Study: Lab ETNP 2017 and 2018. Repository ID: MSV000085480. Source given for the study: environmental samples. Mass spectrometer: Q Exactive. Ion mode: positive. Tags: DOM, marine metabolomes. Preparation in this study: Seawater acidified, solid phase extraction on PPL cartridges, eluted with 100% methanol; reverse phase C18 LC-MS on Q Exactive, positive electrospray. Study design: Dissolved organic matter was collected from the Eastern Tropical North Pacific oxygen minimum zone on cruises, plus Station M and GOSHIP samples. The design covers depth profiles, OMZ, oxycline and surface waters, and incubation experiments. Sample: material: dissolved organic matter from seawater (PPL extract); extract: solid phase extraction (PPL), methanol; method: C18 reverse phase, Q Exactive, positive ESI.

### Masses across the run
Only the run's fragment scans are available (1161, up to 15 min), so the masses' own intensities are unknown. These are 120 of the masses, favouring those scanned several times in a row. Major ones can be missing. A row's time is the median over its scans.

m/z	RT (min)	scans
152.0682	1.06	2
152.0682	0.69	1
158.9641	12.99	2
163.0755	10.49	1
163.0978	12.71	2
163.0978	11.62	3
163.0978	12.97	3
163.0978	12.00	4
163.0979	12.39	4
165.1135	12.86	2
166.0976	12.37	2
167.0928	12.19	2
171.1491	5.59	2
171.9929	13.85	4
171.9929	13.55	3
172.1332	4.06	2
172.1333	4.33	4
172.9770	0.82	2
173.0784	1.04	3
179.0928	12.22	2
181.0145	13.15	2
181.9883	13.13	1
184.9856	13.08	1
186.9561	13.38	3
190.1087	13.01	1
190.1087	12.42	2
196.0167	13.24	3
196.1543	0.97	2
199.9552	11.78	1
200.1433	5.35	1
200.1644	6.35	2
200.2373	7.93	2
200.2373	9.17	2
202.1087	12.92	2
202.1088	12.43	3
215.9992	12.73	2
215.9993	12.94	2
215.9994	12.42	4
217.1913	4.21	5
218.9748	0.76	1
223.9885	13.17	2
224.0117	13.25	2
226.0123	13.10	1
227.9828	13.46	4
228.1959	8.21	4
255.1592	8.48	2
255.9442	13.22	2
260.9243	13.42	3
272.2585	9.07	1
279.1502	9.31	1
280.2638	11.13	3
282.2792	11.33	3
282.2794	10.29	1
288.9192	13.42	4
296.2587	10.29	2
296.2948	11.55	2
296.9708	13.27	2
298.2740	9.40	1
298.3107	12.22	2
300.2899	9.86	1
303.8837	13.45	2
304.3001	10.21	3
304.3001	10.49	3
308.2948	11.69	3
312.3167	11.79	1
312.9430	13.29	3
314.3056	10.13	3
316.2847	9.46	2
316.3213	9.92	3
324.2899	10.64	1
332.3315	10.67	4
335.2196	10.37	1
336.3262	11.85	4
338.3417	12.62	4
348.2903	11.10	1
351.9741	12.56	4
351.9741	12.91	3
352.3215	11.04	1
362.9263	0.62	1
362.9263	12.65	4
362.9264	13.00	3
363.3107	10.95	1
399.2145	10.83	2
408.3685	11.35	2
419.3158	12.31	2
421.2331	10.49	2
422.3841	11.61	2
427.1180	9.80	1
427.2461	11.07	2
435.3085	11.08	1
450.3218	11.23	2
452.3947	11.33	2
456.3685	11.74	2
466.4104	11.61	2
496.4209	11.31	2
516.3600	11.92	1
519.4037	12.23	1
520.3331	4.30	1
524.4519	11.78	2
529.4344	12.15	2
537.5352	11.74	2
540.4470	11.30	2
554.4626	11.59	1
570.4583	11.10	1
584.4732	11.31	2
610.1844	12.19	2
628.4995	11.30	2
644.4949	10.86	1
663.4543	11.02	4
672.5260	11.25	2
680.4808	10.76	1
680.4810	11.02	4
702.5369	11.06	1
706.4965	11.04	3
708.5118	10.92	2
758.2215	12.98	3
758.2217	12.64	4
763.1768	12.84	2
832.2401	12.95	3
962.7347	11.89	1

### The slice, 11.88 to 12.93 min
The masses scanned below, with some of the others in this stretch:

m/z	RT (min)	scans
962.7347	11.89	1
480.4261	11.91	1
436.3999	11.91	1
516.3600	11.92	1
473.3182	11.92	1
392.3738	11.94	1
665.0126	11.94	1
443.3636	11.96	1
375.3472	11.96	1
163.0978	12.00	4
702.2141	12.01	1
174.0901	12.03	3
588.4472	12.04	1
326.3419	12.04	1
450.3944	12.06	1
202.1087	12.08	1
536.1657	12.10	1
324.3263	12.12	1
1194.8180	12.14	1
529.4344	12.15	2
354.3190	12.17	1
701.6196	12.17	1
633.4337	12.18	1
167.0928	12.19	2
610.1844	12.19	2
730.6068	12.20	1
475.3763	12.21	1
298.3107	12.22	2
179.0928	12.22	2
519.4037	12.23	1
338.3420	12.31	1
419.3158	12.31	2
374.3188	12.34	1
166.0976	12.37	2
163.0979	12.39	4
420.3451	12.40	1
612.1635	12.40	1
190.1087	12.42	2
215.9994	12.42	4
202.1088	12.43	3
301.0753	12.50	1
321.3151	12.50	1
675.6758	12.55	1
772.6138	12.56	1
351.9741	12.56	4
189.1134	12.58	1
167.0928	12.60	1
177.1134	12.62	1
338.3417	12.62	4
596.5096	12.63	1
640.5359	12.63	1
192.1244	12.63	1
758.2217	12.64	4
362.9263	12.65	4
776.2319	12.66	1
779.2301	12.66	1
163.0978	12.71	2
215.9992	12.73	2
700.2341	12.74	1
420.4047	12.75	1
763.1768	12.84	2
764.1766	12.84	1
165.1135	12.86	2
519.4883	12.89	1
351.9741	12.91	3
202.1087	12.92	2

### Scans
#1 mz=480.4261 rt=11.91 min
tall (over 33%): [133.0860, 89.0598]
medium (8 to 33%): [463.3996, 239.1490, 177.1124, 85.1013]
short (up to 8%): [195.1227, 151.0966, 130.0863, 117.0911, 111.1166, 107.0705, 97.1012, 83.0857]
Tentatively 2-[2-[2-[2-(2-hexadecoxyethoxy)ethoxy]ethoxy]ethoxy]ethanol, CCCCCCCCCCCCCCCCOCCOCCOCCOCCOCCO or a related isomer (C26H54O6, [M+NH4]+). Confidence 0.69. Likely class: Organooxygen compounds.

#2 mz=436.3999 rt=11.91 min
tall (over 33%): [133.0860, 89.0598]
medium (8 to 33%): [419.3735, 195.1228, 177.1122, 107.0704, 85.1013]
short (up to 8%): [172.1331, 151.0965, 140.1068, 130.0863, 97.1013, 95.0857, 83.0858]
[M+NH4]+ of C24H50O5; probably 2-[2-[2-(2-hexadecoxyethoxy)ethoxy]ethoxy]ethanol, CCCCCCCCCCCCCCCCOCCOCCOCCOCCO or a near isomer. Confidence 0.72. Likely class: Organooxygen compounds.

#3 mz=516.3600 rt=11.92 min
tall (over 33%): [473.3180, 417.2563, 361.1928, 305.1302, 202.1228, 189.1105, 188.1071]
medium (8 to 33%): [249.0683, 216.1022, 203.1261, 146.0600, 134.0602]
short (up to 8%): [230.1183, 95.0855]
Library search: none. No formula scored well. Small ions: 95.0855 C7H11+.

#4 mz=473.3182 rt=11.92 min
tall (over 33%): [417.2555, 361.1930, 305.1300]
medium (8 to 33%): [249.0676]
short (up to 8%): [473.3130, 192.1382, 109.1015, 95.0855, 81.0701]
Likely formula C29H45O3P ([M+H]+, ion C29H46O3P+). Confidence 0.91. Likely class: Benzene and substituted derivatives.
Ranked candidates for C29H45O3P [M+H]+: CC(C)(C)c1ccc(OP(C)(=O)Oc2ccc(C(C)(C)C)cc2C(C)(C)C)c(C(C)(C)C)c1: 0.25; bis(2,4-ditert-butylphenyl) methyl phosphite, COP(Oc1ccc(C(C)(C)C)cc1C(C)(C)C)Oc1ccc(C(C)(C)C)cc1C(C)(C)C: 0.14; Cc1cc(C(C)(C)C)c(OP(O)Oc2ccc(C(C)(C)C)cc2C(C)(C)C)c(C(C)(C)C)c1: 0.11; other: 0.50

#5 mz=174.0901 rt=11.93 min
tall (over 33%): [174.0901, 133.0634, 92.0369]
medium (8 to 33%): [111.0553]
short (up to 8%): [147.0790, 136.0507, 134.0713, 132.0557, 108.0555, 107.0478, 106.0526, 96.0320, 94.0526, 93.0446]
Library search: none. No formula scored well. Small ions: 132.0557 C7H6N3+.

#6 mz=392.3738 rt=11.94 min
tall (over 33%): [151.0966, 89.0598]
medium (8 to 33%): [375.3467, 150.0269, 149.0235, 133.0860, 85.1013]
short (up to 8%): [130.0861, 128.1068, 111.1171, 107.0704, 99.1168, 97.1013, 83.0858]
[M+NH4]+ of C22H46O4; probably 2-[2-(2-hexadecoxyethoxy)ethoxy]ethanol, CCCCCCCCCCCCCCCCOCCOCCOCCO or a near isomer. Confidence 0.71. Likely class: Organooxygen compounds.

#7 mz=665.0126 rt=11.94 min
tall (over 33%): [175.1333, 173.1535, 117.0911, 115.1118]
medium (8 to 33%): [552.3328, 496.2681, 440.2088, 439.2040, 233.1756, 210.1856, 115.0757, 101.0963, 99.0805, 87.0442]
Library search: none. No formula scored well. Small ions: 117.0911 C6H13O2+, 115.1118 C7H15O+, 115.0757 C6H11O2+, 99.0805 C6H11O+, 87.0442 C4H7O2+.

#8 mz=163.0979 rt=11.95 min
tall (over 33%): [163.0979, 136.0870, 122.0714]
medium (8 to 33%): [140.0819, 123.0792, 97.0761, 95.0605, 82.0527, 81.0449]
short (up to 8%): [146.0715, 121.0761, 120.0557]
Ion formula C8H11N4+; adduct and structure open. Confidence 1.00.

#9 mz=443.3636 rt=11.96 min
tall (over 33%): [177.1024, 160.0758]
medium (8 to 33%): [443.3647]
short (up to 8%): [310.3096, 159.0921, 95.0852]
Likely formula C28H46N2O2 ([M+H]+, ion C28H47N2O2+). Confidence 0.98.

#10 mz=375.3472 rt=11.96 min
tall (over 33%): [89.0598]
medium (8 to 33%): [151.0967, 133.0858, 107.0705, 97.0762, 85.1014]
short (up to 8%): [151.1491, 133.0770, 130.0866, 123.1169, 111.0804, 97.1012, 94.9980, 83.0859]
Appears at about the same time as scan 6, and the two masses fit one molecule, C22H46O4, as [M+NH4]+ there and [M+H]+ here. Tentatively 2-[2-(2-hexadecoxyethoxy)ethoxy]ethanol, CCCCCCCCCCCCCCCCOCCOCCOCCO or a related isomer (C22H46O4, [M+H]+). Confidence 0.70. Likely class: Organooxygen compounds.

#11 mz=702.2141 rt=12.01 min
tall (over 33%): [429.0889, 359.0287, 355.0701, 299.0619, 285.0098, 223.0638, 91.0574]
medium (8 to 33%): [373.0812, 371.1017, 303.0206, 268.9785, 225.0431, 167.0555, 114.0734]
Likely siloxane background ion. Confidence 0.95.

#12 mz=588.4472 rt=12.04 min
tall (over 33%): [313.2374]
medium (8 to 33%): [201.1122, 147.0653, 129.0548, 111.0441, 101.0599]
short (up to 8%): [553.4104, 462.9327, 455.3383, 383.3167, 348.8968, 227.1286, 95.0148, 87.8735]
Likely formula C32H58O8 ([M+NH4]+, ion C32H62NO8+). Confidence 0.97.

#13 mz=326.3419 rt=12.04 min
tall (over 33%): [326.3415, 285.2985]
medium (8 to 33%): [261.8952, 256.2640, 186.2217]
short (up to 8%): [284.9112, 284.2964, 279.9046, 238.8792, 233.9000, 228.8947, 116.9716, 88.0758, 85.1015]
Ion formula C21H44NO+; adduct and structure open.

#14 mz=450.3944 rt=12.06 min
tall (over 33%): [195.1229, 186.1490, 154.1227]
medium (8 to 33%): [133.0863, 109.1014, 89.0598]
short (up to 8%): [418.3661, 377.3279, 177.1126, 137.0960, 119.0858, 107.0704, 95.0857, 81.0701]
Likely formula C28H51NO3 ([M+H]+, ion C28H52NO3+). Confidence 0.94.
Ranked candidates for C28H51NO3 [M+H]+: CCCCCCCCC=CCCCCCCCC(=O)NCC1(CC(=O)OC)CCCCC1 (in silico): 0.15; other: 0.85

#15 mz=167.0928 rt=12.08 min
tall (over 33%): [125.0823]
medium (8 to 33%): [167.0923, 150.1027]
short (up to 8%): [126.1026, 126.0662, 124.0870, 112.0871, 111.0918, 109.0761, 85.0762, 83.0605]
Likely formula C7H10N4O ([M+H]+, ion C7H11N4O+). Confidence 0.91. Likely class: Organonitrogen compounds.
Ranked candidates for C7H10N4O [M+H]+: CC(=O)Nc1nc(C)nc(C)n1 (in silico): 0.09; CC(=O)Nc1nnc(C)c(C)n1 (in silico): 0.05; N-(4-amino-2-methylpyrimidin-5-yl)acetamide, CC(=O)Nc1cnc(C)nc1N: 0.04; other: 0.82

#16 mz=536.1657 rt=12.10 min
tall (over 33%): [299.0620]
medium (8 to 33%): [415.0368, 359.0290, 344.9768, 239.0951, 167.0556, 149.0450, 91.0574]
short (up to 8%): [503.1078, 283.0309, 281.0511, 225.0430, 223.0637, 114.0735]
Likely siloxane background ion. Confidence 0.95.

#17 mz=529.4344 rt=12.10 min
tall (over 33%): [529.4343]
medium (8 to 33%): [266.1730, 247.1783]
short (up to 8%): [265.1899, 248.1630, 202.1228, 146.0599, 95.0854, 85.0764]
Likely formula C31H58N2O3 ([M+Na]+, ion C31H58N2NaO3+). This ion alone may not settle the call. Confidence 0.73.

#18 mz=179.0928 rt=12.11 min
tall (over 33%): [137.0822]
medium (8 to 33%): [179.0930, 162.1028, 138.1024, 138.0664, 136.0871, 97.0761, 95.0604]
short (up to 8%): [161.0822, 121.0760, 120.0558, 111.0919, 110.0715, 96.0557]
Ion formula C8H11N4O+; adduct and structure open. Confidence 0.96.

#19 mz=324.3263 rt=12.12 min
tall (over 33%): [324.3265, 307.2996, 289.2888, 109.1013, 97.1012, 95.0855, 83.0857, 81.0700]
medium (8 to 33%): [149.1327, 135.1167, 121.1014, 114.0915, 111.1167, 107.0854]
Likely the lipid FA 21:1 amide (C21H41NO, [M+H]+). Confidence 0.73.

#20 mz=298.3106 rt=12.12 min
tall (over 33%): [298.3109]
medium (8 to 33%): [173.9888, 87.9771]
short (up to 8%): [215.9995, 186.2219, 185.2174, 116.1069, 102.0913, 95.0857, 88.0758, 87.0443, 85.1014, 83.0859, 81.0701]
Tentative composition C19H40NO+. This scan alone may not settle the call.

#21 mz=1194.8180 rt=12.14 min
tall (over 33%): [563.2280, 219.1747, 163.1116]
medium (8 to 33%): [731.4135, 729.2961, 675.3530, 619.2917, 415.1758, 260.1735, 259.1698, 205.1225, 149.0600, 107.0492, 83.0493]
[M+NH4]+ of C73H108O12, probably Antioxidant 1010, CC(C)(C)c1cc(CCC(=O)OCC(COC(=O)CCc2cc(C(C)(C)C)c(O)c(C(C)(C)C)c2)(COC(=O)CCc2cc(C(C)(C)C)c(O)c(C(C)(C)C)c2)COC(=O)CCc2cc(C(C)(C)C)c(O)c(C(C)(C)C)c2)cc(C(C)(C)C)c1O. Confidence 0.85.
Ranked candidates for C73H108O12 [M+NH4]+: Antioxidant 1010, CC(C)(C)c1cc(CCC(=O)OCC(COC(=O)CCc2cc(C(C)(C)C)c(O)c(C(C)(C)C)c2)(COC(=O)CCc2cc(C(C)(C)C)c(O)c(C(C)(C)C)c2)COC(=O)CCc2cc(C(C)(C)C)c(O)c(C(C)(C)C)c2)cc(C(C)(C)C)c1O: 0.85; other: 0.15

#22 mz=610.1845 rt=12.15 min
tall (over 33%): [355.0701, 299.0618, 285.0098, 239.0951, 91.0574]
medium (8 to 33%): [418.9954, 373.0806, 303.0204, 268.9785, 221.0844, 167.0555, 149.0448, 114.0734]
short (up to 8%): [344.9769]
Likely siloxane background ion. Confidence 0.95.

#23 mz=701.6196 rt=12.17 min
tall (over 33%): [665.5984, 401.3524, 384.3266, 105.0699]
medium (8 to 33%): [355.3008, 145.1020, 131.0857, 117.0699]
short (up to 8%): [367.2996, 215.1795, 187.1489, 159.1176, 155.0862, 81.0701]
Tentative composition C44H81N2O4+. Confidence 0.67. Likely class: Fatty Acyls.
Ranked candidates for C44H80N2O4 [M+H]+: CCCCCCC(O)CCCCCCCCCCC(=O)NCc1cccc(CNC(=O)CCCCCCCCCCC(O)CCCCCC)c1: 0.53; other: 0.47

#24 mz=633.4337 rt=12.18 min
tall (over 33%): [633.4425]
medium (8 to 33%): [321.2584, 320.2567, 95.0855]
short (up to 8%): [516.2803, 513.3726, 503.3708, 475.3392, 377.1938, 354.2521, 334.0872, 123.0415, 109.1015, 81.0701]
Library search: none. Tentative formulas, best first: C35H62NaO8+, score 0.40. Small ions: 109.1015 C8H13+, 95.0855 C7H11+, 81.0701 C6H9+.

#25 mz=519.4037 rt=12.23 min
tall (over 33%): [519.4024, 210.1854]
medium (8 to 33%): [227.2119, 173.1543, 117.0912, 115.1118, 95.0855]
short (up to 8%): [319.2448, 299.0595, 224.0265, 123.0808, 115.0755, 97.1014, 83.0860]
Likely siloxane background ion. This scan alone may not settle the call. Confidence 0.91.

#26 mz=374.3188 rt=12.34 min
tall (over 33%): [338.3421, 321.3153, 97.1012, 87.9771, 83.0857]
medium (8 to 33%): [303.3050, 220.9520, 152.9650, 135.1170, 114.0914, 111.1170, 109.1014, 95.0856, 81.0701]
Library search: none. No formula scored well. Precursor loses HCl to 338.3421. Small ions: 135.1170 C10H15+, 97.1012 C7H13+, 95.0856 C7H11+, 83.0857 C6H11+, 81.0701 C6H9+.

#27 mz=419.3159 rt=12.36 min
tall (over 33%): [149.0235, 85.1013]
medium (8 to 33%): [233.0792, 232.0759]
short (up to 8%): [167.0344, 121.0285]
Tentatively Diisononyl phthalate, CC(C)CCCCCCOC(=O)c1ccccc1C(=O)OCCCCCCC(C)C or a related isomer (C26H42O4, [M+H]+). Confidence 0.51. Likely class: Benzene and substituted derivatives.

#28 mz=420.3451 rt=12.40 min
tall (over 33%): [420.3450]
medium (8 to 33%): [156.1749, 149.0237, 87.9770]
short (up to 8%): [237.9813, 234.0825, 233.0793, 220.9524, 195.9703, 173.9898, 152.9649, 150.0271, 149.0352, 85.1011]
Ion formula C24H47NNaO3+; adduct and structure open. This ion alone may not settle the call.

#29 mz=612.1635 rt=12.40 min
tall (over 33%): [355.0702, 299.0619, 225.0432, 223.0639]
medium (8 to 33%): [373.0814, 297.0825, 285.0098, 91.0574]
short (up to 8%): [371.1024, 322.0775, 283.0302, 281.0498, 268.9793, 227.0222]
Likely siloxane background ion. Confidence 0.95.

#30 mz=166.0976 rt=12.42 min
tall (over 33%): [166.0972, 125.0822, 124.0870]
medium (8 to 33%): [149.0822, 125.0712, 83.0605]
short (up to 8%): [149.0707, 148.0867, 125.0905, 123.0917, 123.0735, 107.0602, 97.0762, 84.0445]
Likely formula C8H11N3O ([M+H]+, ion C8H12N3O+). Confidence 0.89.
Ranked candidates for C8H11N3O [M+H]+: N-(2,5-dimethylpyrimidin-4-yl)acetamide, CC(=O)Nc1nc(C)ncc1C (in silico): 0.09; CC(=O)Nc1cnc(C)nc1C (in silico): 0.04; CC(=O)Nc1nc(C)cnc1C (in silico): 0.04; other: 0.83

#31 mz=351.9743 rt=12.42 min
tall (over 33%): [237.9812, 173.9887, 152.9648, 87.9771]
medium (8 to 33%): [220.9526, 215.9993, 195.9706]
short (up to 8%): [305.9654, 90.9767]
Likely inorganic or metal-containing ion. Confidence 0.80.

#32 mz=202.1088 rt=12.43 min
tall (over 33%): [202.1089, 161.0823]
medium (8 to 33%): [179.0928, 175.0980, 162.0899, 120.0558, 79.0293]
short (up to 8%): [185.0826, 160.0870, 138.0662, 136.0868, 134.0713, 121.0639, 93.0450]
Ion formula C10H12N5+; adduct and structure open. Confidence 0.99.

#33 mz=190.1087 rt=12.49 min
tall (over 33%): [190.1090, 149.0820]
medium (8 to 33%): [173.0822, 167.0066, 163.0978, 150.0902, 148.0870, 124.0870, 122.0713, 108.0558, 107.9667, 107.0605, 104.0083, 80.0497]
Ion formula C9H12N5+; adduct and structure open. Confidence 0.99.

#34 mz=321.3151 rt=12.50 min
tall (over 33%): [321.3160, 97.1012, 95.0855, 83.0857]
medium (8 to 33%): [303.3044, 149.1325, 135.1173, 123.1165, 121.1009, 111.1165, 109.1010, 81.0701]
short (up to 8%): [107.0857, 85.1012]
Ion formula C22H41O+; adduct and structure open. Confidence 1.00. Likely class: Fatty Acyls. May be an in-source fragment.

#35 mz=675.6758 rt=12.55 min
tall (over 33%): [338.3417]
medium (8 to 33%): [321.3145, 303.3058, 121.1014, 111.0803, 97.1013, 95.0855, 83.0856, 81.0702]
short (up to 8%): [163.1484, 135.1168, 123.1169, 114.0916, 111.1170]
Ion formula C44H87N2O2+; adduct and structure open. Confidence 0.99. Likely class: Fatty Acyls.

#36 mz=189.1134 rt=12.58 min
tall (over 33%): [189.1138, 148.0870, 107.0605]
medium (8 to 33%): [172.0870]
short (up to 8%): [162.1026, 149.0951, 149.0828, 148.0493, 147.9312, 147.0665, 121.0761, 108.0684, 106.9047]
Ion formula C10H13N4+; adduct and structure open. Confidence 0.99.

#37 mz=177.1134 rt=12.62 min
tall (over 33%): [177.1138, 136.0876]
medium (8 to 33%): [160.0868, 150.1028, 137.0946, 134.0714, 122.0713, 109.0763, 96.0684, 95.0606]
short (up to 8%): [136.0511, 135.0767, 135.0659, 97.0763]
Ion formula C9H13N4+; adduct and structure open. Confidence 1.00.

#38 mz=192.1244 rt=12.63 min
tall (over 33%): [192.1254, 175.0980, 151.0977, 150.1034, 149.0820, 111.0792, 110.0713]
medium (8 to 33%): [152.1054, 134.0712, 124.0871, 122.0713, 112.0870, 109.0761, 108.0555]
Ion formula C9H14N5+; adduct and structure open. Confidence 1.00.

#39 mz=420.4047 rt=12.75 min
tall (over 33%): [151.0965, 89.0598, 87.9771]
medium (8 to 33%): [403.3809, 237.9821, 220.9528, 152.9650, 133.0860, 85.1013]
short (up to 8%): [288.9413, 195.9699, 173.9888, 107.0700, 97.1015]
Likely formula C24H50O4 ([M+NH4]+, ion C24H54NO4+). Confidence 0.97. Likely class: Organooxygen compounds.
Ranked candidates for C24H50O4 [M+NH4]+: 2-[2-(2-octadecoxyethoxy)ethoxy]ethanol, CCCCCCCCCCCCCCCCCCOCCOCCOCCO: 0.48; other: 0.52

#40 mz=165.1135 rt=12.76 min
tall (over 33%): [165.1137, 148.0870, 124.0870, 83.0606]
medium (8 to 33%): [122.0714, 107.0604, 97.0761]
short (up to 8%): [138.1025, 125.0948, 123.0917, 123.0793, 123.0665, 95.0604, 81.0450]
Ion formula C8H13N4+; adduct and structure open. Confidence 1.00.

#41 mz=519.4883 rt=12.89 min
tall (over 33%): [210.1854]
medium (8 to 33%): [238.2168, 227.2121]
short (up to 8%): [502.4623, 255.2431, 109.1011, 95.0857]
Ion formula C33H63N2O2+; adduct and structure open. Confidence 0.97.

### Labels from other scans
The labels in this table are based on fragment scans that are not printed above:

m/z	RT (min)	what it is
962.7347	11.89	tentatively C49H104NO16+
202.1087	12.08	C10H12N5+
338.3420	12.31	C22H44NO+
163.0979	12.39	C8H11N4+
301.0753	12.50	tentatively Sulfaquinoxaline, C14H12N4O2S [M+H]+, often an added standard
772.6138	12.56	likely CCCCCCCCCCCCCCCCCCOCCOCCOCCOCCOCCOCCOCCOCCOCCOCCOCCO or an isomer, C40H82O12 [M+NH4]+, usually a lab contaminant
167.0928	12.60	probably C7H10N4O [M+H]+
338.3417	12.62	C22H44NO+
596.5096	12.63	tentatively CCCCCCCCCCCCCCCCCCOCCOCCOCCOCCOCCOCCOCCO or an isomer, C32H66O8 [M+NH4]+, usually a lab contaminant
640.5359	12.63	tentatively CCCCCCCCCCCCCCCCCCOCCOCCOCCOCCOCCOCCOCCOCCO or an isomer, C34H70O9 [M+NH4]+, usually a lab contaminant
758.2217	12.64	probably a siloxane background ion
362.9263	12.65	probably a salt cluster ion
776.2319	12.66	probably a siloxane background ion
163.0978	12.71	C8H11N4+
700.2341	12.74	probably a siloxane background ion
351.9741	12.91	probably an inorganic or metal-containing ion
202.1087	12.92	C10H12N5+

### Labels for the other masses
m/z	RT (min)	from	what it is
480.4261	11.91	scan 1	tentatively 2-[2-[2-[2-(2-hexadecoxyethoxy)ethoxy]ethoxy]ethoxy]ethanol or an isomer, C26H54O6 [M+NH4]+, usually a lab contaminant
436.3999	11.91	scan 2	likely 2-[2-[2-(2-hexadecoxyethoxy)ethoxy]ethoxy]ethanol or an isomer, C24H50O5 [M+NH4]+, usually a lab contaminant
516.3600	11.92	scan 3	no label
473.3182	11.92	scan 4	probably C29H45O3P [M+H]+
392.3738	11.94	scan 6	likely 2-[2-(2-hexadecoxyethoxy)ethoxy]ethanol or an isomer, C22H46O4 [M+NH4]+, usually a lab contaminant
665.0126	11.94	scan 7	no label
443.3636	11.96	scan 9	probably C28H46N2O2 [M+H]+
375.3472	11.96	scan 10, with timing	probably [M+H]+ of the molecule that gives 392.3738 (likely 2-[2-(2-hexadecoxyethoxy)ethoxy]ethanol or an isomer), usually a lab contaminant
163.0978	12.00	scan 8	C8H11N4+
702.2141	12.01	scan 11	probably a siloxane background ion
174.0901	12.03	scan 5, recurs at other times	no label (perhaps background, or a peak's tail)
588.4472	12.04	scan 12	probably C32H58O8 [M+NH4]+
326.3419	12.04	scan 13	probably C21H44NO+
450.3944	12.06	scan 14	probably C28H51NO3 [M+H]+
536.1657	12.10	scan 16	probably a siloxane background ion
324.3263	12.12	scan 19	likely FA 21:1 amide, C21H41NO [M+H]+
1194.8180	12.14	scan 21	likely Antioxidant 1010, C73H108O12 [M+NH4]+, usually a lab contaminant
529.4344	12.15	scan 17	probably C31H58N2O3 [M+Na]+
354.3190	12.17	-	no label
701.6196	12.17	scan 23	tentatively C44H81N2O4+
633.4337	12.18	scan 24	no label
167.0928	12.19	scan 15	probably C7H10N4O [M+H]+
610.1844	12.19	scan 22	probably a siloxane background ion
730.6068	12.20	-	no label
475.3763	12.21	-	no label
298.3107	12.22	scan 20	tentatively C19H40NO+
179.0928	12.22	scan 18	C8H11N4O+
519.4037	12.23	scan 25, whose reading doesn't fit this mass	no label
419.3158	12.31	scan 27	tentatively Diisononyl phthalate or an isomer, C26H42O4 [M+H]+, usually a lab contaminant
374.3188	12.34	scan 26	no label
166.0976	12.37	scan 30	probably C8H11N3O [M+H]+
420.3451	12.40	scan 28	probably C24H47NNaO3+
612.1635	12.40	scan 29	probably a siloxane background ion
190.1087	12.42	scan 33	C9H12N5+
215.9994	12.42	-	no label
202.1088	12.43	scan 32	C10H12N5+
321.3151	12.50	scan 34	C22H41O+
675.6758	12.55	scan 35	C44H87N2O2+
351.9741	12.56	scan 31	probably an inorganic or metal-containing ion
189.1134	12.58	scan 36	C10H13N4+
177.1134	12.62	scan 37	C9H13N4+
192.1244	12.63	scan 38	C9H14N5+
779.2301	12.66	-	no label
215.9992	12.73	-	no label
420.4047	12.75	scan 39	probably C24H50O4 [M+NH4]+
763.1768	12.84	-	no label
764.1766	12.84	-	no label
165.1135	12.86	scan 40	C8H13N4+
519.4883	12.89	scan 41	C33H63N2O2+

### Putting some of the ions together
- At 11.94 min, 2 masses probably come from one molecule, likely 2-[2-(2-hexadecoxyethoxy)ethoxy]ethanol or an isomer (C22H46O4), usually a lab contaminant: 392.3738 [M+NH4]+ and 375.3472 [M+H]+.